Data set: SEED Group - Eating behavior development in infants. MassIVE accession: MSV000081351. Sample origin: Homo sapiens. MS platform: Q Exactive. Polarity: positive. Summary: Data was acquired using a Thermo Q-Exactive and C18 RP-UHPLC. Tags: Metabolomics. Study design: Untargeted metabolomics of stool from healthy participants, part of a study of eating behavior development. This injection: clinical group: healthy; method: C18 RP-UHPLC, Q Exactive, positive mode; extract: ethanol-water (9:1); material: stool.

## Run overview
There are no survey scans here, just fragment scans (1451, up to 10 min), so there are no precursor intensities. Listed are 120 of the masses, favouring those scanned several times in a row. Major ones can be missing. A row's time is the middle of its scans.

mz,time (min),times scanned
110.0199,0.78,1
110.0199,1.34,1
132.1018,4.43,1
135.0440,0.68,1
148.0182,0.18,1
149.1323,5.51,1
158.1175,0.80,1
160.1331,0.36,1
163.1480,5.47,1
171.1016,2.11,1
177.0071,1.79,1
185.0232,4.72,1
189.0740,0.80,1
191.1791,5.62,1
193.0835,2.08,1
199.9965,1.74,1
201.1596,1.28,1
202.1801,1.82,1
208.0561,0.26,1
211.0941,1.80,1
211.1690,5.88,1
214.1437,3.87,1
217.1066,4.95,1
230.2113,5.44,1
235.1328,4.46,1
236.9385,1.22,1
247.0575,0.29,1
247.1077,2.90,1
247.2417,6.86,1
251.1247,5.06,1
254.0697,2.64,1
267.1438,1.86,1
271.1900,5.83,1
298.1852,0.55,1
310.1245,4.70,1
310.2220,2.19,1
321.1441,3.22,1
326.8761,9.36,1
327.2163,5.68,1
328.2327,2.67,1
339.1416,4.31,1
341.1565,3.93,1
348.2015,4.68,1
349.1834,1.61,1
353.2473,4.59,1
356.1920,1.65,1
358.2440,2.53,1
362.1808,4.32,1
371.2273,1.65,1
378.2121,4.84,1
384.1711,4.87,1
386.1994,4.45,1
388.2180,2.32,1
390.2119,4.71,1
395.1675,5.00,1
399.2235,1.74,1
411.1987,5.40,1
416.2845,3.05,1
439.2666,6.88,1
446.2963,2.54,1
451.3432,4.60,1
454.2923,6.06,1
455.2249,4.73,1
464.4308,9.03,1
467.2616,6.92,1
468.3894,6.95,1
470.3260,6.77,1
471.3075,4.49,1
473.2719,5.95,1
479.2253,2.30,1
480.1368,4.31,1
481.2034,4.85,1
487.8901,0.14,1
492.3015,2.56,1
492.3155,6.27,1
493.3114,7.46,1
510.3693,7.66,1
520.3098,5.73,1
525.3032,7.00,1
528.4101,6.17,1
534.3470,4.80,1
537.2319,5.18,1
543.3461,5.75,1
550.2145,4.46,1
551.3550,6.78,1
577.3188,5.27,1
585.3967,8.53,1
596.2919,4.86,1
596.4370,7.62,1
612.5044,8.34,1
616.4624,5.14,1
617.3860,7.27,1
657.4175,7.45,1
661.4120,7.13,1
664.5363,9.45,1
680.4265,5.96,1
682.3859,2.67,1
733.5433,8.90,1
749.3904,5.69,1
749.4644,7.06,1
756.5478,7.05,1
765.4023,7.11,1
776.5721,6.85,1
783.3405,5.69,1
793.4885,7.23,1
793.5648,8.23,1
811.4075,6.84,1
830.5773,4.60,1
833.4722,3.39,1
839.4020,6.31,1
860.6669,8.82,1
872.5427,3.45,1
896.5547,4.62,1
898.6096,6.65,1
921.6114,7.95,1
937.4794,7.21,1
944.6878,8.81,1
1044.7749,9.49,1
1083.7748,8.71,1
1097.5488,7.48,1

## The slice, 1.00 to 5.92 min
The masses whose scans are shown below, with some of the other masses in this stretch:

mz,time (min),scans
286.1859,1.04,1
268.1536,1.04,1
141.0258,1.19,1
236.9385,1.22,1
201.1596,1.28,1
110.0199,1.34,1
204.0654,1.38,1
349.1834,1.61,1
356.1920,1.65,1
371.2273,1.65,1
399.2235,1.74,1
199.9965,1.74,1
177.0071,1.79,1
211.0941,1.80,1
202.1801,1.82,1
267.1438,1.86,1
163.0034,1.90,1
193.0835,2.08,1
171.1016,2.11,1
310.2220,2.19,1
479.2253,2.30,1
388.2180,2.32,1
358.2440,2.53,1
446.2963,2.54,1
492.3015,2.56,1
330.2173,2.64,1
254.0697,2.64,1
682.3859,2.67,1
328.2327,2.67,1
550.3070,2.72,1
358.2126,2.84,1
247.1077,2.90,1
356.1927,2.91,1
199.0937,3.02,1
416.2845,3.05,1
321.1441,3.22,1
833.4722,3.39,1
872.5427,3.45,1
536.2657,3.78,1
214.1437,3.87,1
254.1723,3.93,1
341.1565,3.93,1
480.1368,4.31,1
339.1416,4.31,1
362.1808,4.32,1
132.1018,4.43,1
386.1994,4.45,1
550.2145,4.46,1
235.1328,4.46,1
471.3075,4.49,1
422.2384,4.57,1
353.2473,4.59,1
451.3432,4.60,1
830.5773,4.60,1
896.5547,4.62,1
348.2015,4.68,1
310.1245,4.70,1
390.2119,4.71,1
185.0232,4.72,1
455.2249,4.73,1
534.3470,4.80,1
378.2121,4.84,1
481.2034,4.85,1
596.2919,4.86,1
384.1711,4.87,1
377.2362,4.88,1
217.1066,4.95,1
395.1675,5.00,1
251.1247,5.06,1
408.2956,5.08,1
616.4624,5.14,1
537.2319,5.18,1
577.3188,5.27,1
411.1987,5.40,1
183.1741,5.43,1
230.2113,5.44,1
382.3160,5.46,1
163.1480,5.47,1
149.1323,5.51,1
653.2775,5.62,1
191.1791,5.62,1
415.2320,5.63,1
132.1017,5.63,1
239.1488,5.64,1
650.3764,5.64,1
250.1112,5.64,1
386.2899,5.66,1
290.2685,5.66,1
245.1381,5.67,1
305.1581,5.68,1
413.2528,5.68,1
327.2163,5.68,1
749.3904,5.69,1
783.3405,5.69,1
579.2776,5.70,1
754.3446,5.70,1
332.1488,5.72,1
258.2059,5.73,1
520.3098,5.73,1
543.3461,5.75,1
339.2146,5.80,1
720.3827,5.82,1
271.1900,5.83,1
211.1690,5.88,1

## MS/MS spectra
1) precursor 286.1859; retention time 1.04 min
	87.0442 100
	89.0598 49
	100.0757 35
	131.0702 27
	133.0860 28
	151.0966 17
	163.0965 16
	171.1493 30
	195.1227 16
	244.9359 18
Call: Ion formula C11H28NO7+; adduct and structure open.
Fragment ions: 87.0442: C4H7O2+ | 89.0598: C4H9O2+ | 131.0702: C6H11O3+ | 151.0966: C6H15O4+ | 195.1227: C8H19O5+ (loss of C3H9NO2)

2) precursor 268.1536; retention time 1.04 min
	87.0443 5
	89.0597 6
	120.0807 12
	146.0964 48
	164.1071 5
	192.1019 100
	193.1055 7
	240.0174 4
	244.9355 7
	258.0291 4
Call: C14H22NO4+; most likely C14H21NO4 as [M+H]+. No structure assigned.
Fragment ions: 87.0443: C4H7O2+ | 120.0807: C8H10N+ | 146.0964: C10H12N+ | 164.1071: C10H14NO+ | 192.1019: C11H14NO2+ (loss of C3H8O2)
Ranked candidates for C14H21NO4 [M+H]+: Ambenoxan, COCCOCCNCC1COc2ccccc2O1, p=43% | 2-[3-(2-methoxyethoxymethyl)anilino]butanoic acid, CCC(Nc1cccc(COCCOC)c1)C(=O)O, p=4% | other, p=53%

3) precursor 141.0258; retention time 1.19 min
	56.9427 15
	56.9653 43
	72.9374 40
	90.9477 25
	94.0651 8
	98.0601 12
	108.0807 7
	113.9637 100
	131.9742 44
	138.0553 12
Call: No confident match or formula.

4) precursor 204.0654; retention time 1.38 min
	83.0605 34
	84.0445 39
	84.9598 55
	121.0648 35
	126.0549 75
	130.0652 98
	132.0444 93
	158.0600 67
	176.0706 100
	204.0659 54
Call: Ion formula C11H10NO3+; adduct and structure open.
Fragment ions: 84.0445: C4H6NO+ | 121.0648: C8H9O+ (loss of C3HNO2) | 130.0652: C9H8N+ (loss of C2H2O3) | 132.0444: C8H6NO+ (loss of C3H4O2) | 158.0600: C10H8NO+ (loss of CH2O2) | 176.0706: C10H10NO2+ (loss of CO) | 204.0659: precursor

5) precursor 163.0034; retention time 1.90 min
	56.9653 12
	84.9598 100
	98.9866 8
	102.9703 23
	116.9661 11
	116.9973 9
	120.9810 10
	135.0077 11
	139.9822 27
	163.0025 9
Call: Likely inorganic or metal-containing ion.

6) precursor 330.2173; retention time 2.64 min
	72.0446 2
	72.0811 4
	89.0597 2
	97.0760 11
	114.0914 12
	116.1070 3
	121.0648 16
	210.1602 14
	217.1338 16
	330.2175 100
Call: Tentative formulas, best first: C19H28N3O2+ 0.80. If right, neutral C19H27N3O2, [M+H]+. Assuming C19H28N3O2+: fragments: 217.1338 C13H17N2O+, 210.1602 C11H20N3O+, 121.0648 C8H9O+, 116.1070 C6H14NO+, 114.0914 C6H12NO+, 97.0760 C5H9N2+, 72.0811 C4H10N+, 72.0446 C3H6NO+.

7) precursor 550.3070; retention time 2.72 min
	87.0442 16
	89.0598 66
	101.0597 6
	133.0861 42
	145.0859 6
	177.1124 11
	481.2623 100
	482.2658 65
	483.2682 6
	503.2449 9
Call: Best ion formula, uncertain: C22H48NO14+. This ion alone may not settle the call.

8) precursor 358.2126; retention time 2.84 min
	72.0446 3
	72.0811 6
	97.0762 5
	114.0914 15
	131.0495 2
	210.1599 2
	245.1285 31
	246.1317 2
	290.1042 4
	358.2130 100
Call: Best ion formula, uncertain: C20H28N3O3+. This ion alone may not settle the call.
Fragment ions: 72.0446: C3H6NO+ | 72.0811: C4H10N+ | 97.0762: C5H9N2+ | 114.0914: C6H12NO+ | 131.0495: C9H7O+ | 210.1599: C11H20N3O+ | 245.1285: C14H17N2O2+ | 358.2130: precursor

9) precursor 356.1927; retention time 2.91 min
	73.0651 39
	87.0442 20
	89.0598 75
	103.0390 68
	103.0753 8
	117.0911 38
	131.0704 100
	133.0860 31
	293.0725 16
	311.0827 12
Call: Best ion formula, uncertain: C14H30NO9+. This scan alone may not settle the call.
Fragment ions: 73.0651: C4H9O+ | 87.0442: C4H7O2+ | 89.0598: C4H9O2+ | 103.0390: C4H7O3+ | 103.0753: C5H11O2+ | 117.0911: C6H13O2+ | 131.0704: C6H11O3+
Ranked candidates for C14H26O9 [M+NH4]+: O=C(O)CCOCCOCCOCCOCCOCCC(=O)O, p=18% | O=COCCOCCOCCOCCOCCOCCOC=O (in silico), p=3% | other, p=79%

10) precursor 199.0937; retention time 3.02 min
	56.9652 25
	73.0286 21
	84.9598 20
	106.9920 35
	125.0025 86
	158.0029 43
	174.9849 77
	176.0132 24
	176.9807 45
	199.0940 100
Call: Best ion formula, uncertain: C8H16NaO4+. Some main peaks are unassigned, so the spectrum may be mixed.

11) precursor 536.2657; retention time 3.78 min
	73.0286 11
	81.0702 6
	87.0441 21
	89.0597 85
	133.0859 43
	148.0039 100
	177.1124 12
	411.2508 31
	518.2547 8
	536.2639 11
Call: C26H43NNaO7S+; most likely C26H43NO7S as [M+Na]+. No structure assigned. Likely class: Steroids and steroid derivatives. This scan alone may not settle the call.
Fragment ions: 73.0286: C3H5O2+ | 81.0702: C6H9+ | 87.0441: C4H7O2+ | 411.2508: C24H36NaO4+ | 518.2547: C26H41NNaO6S+ (loss of H2O) | 536.2639: precursor

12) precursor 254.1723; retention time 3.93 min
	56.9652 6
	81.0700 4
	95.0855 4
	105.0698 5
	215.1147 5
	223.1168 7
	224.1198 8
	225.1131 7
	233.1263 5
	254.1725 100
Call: Not annotated.

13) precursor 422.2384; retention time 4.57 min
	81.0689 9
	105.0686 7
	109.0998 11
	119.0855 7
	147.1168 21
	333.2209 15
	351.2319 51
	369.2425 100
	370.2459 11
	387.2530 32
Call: Ion formula C19H36NO9+; adduct and structure open. This scan alone may not settle the call. Some main peaks are unassigned, so the spectrum may be mixed.

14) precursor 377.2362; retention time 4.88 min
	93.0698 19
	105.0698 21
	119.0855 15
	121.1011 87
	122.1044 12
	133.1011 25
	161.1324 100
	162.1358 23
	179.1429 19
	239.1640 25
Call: C18H34NO7+; most likely C18H30O7 as [M+NH4]+. No structure assigned. What was isolated is the M+1 isotope of that ion.

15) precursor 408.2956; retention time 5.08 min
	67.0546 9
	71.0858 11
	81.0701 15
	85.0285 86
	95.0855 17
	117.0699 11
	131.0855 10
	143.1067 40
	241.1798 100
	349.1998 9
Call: Small ions: 143.1067 C8H15O2+, 131.0855 C10H11+, 117.0699 C9H9+, 95.0855 C7H11+, 85.0285 C4H5O2+, 81.0701 C6H9+, 71.0858 C5H11+, 67.0546 C5H7+. Tentative formulas, best first: C20H42NO7+ 0.34.

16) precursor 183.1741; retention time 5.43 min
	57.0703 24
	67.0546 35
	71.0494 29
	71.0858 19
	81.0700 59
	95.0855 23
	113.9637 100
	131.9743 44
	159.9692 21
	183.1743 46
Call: Ion formula C12H23O+; adduct and structure open.
Fragment ions: 57.0703: C4H9+ | 67.0546: C5H7+ | 71.0494: C4H7O+ | 71.0858: C5H11+ | 81.0700: C6H9+ | 95.0855: C7H11+ (loss of C5H12O) | 183.1743: precursor

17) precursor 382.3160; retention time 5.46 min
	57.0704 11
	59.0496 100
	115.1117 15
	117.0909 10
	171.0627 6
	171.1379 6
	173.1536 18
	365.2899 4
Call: C19H44NO6+; most likely C19H40O6 as [M+NH4]+. No structure assigned. Likely class: Organooxygen compounds.
Fragment ions: 57.0704: C4H9+ | 59.0496: C3H7O+ | 115.1117: C7H15O+ | 117.0909: C6H13O2+ | 171.1379: C10H19O2+ | 173.1536: C10H21O2+
Ranked candidates for C19H40O6 [M+NH4]+: 5,8,11,14-tetramethyl-4,7,10,13,16-pentaoxaicosan-2-ol, CCCCOCC(C)OCC(C)OCC(C)OCC(C)OCC(C)O, p=21% | CCCCOC(C)COC(C)COC(C)COC(C)COC(C)CO, p=10% | CC(C)COC(C)COC(C)COC(C)COC(C)COC(C)CO, p=6% | other, p=63%

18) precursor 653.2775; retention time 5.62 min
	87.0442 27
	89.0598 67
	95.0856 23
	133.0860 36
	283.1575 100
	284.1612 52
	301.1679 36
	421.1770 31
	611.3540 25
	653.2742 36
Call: Small ions: 95.0856 C7H11+, 89.0598 C4H9O2+, 87.0442 C4H7O2+.

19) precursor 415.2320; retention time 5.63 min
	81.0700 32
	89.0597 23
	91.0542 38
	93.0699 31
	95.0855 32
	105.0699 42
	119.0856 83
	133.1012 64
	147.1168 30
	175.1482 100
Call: C21H35O8+; most likely C21H34O8 as [M+H]+. No structure assigned.
Fragment ions: 81.0700: C6H9+ | 89.0597: C4H9O2+ | 91.0542: C7H7+ | 93.0699: C7H9+ | 95.0855: C7H11+ | 105.0699: C8H9+ | 119.0856: C9H11+ | 147.1168: C11H15+ | 175.1482: C13H19+
Ranked candidates for C21H34O8 [M+H]+: CC(=O)OC(C)C=CC1=C(C)CC(OC2OC(CO)C(O)C(O)C2O)CC1(C)C (in silico), p=11% | other, p=89%

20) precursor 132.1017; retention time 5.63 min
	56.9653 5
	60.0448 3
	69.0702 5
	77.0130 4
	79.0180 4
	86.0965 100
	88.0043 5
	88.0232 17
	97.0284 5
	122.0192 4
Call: [M+H]+ of C6H13NO2; a weak lead is Leucine, CC(C)CC(N)C(=O)O or something close to it. Likely class: Carboxylic acids and derivatives.
Fragment ions: 69.0702: C5H9+ (loss of CH5NO2) | 86.0965: C5H12N+ (loss of CH2O2)

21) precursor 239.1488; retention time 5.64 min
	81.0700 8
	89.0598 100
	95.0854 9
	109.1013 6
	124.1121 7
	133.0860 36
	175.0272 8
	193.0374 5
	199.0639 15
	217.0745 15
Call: [M+H]+ of C10H22O6; a weak lead is pentaethylene glycol, OCCOCCOCCOCCOCCO or something close to it.
Fragment ions: 81.0700: C6H9+ | 89.0598: C4H9O2+ | 95.0854: C7H11+ | 109.1013: C8H13+
Ranked candidates for C10H22O6 [M+H]+: pentaethylene glycol, OCCOCCOCCOCCOCCO, p=43% | other, p=57%

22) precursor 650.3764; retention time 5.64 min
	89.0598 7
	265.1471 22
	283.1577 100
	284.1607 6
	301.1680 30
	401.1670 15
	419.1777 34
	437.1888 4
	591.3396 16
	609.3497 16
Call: Small ions: 89.0598 C4H9O2+. Tentative formulas, best first: C31H56NO13+ 0.13.

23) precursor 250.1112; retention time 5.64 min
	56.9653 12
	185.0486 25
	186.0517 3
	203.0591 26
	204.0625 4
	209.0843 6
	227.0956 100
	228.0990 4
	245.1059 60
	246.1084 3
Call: Reads as calcium adduct ion (CaC12H20NO2+).

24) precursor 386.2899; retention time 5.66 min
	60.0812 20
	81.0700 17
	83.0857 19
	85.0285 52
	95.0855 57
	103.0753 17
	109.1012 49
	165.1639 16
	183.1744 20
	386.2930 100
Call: Fragments are those of a acylcarnitine. Mass fits CAR 14:1;O, C21H39NO5, as [M+H]+. The places of the oxygens and of any double bond are not determined.
Fragment ions: 60.0812: C3H10N+ | 81.0700: C6H9+ | 83.0857: C6H11+ | 85.0285: C4H5O2+ | 95.0855: C7H11+ | 103.0753: C5H11O2+ | 109.1012: C8H13+ | 165.1639: C12H21+ | 183.1744: C12H23O+ | 386.2930: precursor

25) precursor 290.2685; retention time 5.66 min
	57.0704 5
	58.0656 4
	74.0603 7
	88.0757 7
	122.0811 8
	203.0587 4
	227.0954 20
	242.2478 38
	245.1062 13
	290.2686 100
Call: [M+H]+ of C16H35NO3; a weak lead is N,N-bis(2-hydroxyethyl)dodecan-1-amine oxide, CCCCCCCCCCCC[N+]([O-])(CCO)CCO or something close to it. Likely class: Organonitrogen compounds. This scan alone may not settle the call.
Fragment ions: 57.0704: C4H9+ | 58.0656: C3H8N+ | 74.0603: C3H8NO+ | 88.0757: C4H10NO+ | 122.0811: C4H12NO3+ | 242.2478: C15H32NO+ (loss of CH4O2) | 290.2686: precursor

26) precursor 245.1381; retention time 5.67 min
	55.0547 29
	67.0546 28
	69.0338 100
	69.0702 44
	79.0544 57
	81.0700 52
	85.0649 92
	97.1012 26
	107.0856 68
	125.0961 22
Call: Small ions: 125.0961 C8H13O+, 107.0856 C8H11+, 97.1012 C7H13+, 85.0649 C5H9O+, 81.0700 C6H9+, 79.0544 C6H7+, 69.0702 C5H9+, 69.0338 C4H5O+, 67.0546 C5H7+, 55.0547 C4H7+.

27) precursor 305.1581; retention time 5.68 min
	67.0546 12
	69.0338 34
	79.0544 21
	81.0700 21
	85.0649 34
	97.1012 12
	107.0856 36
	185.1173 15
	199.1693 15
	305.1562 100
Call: Small ions: 107.0856 C8H11+, 97.1012 C7H13+, 85.0649 C5H9O+, 81.0700 C6H9+, 79.0544 C6H7+, 69.0338 C4H5O+, 67.0546 C5H7+. Tentative formulas, best first: C14H25O7+ 0.36.

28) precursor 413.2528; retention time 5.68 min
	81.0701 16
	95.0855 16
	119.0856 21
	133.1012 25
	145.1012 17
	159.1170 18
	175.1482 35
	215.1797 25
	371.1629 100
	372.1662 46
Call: C22H37O7+; most likely C22H36O7 as [M+H]+. No structure assigned. This scan alone may not settle the call.
Fragment ions: 81.0701: C6H9+ | 95.0855: C7H11+ | 119.0856: C9H11+ | 145.1012: C11H13+ | 159.1170: C12H15+ | 175.1482: C13H19+ | 215.1797: C16H23+

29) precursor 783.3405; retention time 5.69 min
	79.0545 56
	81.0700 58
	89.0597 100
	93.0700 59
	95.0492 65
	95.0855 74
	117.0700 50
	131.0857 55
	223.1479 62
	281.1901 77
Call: Small ions: 131.0857 C10H11+, 117.0700 C9H9+, 95.0855 C7H11+, 95.0492 C6H7O+, 93.0700 C7H9+, 89.0597 C4H9O2+, 81.0700 C6H9+, 79.0545 C6H7+.

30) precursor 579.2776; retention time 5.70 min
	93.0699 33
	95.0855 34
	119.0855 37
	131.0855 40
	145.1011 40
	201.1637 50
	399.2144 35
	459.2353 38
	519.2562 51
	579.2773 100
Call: Best ion formula, uncertain: C28H44NaO11+.
Fragment ions: 93.0699: C7H9+ | 95.0855: C7H11+ | 119.0855: C9H11+ | 131.0855: C10H11+ | 145.1011: C11H13+ | 201.1637: C15H21+ | 399.2144: C22H32NaO5+ | 459.2353: C24H36NaO7+ | 519.2562: C26H40NaO9+ (loss of C2H4O2) | 579.2773: precursor

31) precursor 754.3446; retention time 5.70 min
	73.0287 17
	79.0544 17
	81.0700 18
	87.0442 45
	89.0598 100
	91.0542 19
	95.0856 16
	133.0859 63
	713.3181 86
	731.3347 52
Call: Small ions: 95.0856 C7H11+, 91.0542 C7H7+, 89.0598 C4H9O2+, 87.0442 C4H7O2+, 81.0700 C6H9+, 79.0544 C6H7+, 73.0287 C3H5O2+. Tentative formulas, best first: C40H52NO13+ 0.10.

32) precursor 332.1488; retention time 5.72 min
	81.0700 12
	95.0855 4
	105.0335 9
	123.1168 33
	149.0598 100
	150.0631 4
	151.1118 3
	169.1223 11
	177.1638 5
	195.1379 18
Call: Likely Diethylene glycol dibenzoate, O=C(OCCOCCOC(=O)c1ccccc1)c1ccccc1 (C18H18O5, [M+NH4]+).
Fragment ions: 81.0700: C6H9+ | 105.0335: C7H5O+ benzoyl | 123.1168: C9H15+ | 149.0598: C9H9O2+ (*CCOC(=O)c1ccccc1) | 169.1223: C10H17O2+ | 195.1379: C12H19O2+
Ranked candidates for C18H18O5 [M+NH4]+: Diethylene glycol dibenzoate, O=C(OCCOCCOC(=O)c1ccccc1)c1ccccc1, p=88% | other, p=12%

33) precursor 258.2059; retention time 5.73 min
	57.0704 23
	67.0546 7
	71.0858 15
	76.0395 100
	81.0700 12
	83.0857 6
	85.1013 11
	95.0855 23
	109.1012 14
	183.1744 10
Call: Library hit: N-Lauroylglycine; C14H27NO3; [M+H]+; C(CCC)CCCCCCCC(=O)NCC(=O)O. Chain, branch and double-bond positions are not determined.
Fragment ions: 57.0704: C4H9+ | 67.0546: C5H7+ | 71.0858: C5H11+ | 76.0395: C2H6NO2+ | 81.0700: C6H9+ | 83.0857: C6H11+ | 85.1013: C6H13+ | 95.0855: C7H11+ | 109.1012: C8H13+

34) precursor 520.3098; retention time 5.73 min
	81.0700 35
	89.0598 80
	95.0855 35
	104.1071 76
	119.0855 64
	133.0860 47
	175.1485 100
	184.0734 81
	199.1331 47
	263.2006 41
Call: Small ions: 119.0855 C9H11+, 104.1071 C5H14NO+, 95.0855 C7H11+, 89.0598 C4H9O2+, 81.0700 C6H9+.

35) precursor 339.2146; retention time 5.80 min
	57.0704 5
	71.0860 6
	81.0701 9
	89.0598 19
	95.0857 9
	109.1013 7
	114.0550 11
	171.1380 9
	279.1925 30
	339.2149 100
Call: C17H32NaO5+; most likely C17H32O5 as [M+Na]+. No structure assigned.
Fragment ions: 57.0704: C4H9+ | 71.0860: C5H11+ | 81.0701: C6H9+ | 95.0857: C7H11+ | 109.1013: C8H13+ | 171.1380: C10H19O2+ | 279.1925: C15H28NaO3+ (loss of C2H4O2) | 339.2149: precursor

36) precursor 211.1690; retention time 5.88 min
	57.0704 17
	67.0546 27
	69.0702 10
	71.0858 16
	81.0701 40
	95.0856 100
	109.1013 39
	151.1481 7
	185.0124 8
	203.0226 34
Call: Ion formula C13H23O2+; adduct and structure open.
Fragment ions: 57.0704: C4H9+ | 67.0546: C5H7+ | 69.0702: C5H9+ | 71.0858: C5H11+ | 81.0701: C6H9+ | 95.0856: C7H11+ | 109.1013: C8H13+ | 151.1481: C11H19+ (loss of C2H4O2)

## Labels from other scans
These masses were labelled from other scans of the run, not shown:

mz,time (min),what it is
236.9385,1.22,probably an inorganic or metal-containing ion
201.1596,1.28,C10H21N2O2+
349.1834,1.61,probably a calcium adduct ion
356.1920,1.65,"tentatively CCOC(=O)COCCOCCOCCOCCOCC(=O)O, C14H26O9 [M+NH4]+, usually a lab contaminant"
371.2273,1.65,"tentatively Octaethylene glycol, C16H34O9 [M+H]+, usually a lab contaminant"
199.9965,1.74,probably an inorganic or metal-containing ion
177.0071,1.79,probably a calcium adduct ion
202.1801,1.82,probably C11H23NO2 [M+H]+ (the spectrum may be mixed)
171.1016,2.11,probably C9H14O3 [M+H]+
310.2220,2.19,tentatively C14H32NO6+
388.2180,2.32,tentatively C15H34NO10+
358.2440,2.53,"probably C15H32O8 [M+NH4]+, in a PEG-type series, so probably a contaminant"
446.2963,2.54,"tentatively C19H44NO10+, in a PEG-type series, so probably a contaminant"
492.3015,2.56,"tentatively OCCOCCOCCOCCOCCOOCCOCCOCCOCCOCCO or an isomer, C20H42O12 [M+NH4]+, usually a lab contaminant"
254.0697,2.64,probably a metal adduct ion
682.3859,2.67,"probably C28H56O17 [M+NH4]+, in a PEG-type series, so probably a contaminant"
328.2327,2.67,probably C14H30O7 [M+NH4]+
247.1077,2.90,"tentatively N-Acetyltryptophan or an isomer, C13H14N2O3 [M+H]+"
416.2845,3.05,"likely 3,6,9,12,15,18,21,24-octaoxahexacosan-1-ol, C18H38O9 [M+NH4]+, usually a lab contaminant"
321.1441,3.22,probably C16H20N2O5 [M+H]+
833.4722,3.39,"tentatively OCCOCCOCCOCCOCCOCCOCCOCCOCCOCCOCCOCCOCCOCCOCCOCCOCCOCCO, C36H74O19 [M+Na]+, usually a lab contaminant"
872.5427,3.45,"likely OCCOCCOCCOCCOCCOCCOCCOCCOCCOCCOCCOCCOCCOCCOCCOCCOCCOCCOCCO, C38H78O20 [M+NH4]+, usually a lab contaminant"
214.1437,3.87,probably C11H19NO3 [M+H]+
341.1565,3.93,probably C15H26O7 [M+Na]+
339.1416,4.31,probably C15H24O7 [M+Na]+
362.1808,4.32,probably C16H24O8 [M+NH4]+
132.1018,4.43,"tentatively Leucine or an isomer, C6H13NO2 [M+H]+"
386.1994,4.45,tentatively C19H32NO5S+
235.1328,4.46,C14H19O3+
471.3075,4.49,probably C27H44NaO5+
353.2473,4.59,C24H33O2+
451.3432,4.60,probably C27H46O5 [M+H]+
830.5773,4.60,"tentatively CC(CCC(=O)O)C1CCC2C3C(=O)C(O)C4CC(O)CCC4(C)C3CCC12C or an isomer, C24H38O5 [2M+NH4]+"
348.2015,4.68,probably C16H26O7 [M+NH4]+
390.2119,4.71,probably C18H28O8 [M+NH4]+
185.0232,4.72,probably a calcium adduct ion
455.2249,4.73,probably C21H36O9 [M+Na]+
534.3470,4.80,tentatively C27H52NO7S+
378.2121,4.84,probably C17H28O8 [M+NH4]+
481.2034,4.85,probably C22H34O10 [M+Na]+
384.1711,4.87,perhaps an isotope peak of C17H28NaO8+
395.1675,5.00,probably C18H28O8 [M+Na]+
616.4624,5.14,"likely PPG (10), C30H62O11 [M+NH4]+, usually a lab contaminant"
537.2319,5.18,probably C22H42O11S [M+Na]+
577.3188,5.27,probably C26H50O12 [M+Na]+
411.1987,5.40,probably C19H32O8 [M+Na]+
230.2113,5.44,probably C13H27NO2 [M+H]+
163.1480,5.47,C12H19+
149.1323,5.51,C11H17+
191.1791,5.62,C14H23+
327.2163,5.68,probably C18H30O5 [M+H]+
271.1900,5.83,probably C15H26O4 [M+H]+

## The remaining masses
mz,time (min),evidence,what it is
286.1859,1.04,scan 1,C11H28NO7+
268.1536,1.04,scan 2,probably C14H21NO4 [M+H]+
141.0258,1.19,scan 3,unlabelled
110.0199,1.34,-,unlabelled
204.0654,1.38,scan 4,C11H10NO3+
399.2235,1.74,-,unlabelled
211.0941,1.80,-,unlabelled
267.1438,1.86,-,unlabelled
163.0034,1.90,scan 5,probably an inorganic or metal-containing ion
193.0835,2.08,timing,probably [M+Na]+ of the molecule that gives 171.1016 (C9H14O3)
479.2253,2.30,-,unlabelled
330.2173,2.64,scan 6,unlabelled
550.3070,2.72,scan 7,"tentatively C22H48NO14+, in a PEG-type series, so probably a contaminant"
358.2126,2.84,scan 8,tentatively C20H28N3O3+
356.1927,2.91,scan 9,tentatively C14H30NO9+
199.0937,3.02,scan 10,tentatively C8H16NaO4+ (the spectrum may be mixed)
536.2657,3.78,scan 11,probably C26H43NO7S [M+Na]+
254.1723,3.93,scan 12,unlabelled
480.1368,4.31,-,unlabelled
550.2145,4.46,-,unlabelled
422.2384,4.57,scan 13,probably C19H36NO9+ (the spectrum may be mixed)
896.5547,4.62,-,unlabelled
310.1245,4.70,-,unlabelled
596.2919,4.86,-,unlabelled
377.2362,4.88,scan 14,perhaps an isotope peak of C18H34NO7+
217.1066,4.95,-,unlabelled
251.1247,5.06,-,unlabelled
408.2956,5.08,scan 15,unlabelled
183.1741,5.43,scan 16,C12H23O+
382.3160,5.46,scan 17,probably C19H40O6 [M+NH4]+
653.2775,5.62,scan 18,unlabelled
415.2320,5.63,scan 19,probably C21H34O8 [M+H]+
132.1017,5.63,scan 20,"tentatively Leucine or an isomer, C6H13NO2 [M+H]+"
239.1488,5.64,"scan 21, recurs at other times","tentatively pentaethylene glycol or an isomer, C10H22O6 [M+H]+, usually a lab contaminant (perhaps background, or a peak's tail)"
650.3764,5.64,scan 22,unlabelled
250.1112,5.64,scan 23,probably a calcium adduct ion
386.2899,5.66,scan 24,"CAR 14:1;O, C21H39NO5 [M+H]+"
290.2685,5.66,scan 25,"tentatively N,N-bis(2-hydroxyethyl)dodecan-1-amine oxide or an isomer, C16H35NO3 [M+H]+, usually a lab contaminant"
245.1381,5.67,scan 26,unlabelled
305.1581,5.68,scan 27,unlabelled
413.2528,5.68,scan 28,probably C22H36O7 [M+H]+
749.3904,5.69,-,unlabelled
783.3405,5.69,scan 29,unlabelled
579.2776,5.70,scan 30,tentatively C28H44NaO11+
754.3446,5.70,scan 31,unlabelled
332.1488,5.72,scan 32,"likely Diethylene glycol dibenzoate, C18H18O5 [M+NH4]+, usually a lab contaminant"
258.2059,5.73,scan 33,"putatively N-Lauroylglycine or an isomer, C14H27NO3 [M+H]+"
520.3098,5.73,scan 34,unlabelled
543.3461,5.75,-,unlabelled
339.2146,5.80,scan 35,probably C17H32O5 [M+Na]+
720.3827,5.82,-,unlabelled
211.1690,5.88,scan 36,C13H23O2+

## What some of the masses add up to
- At 2.11 min, 2 masses probably come from one molecule, C9H14O3: 171.1016 [M+H]+ and 193.0835 [M+Na]+.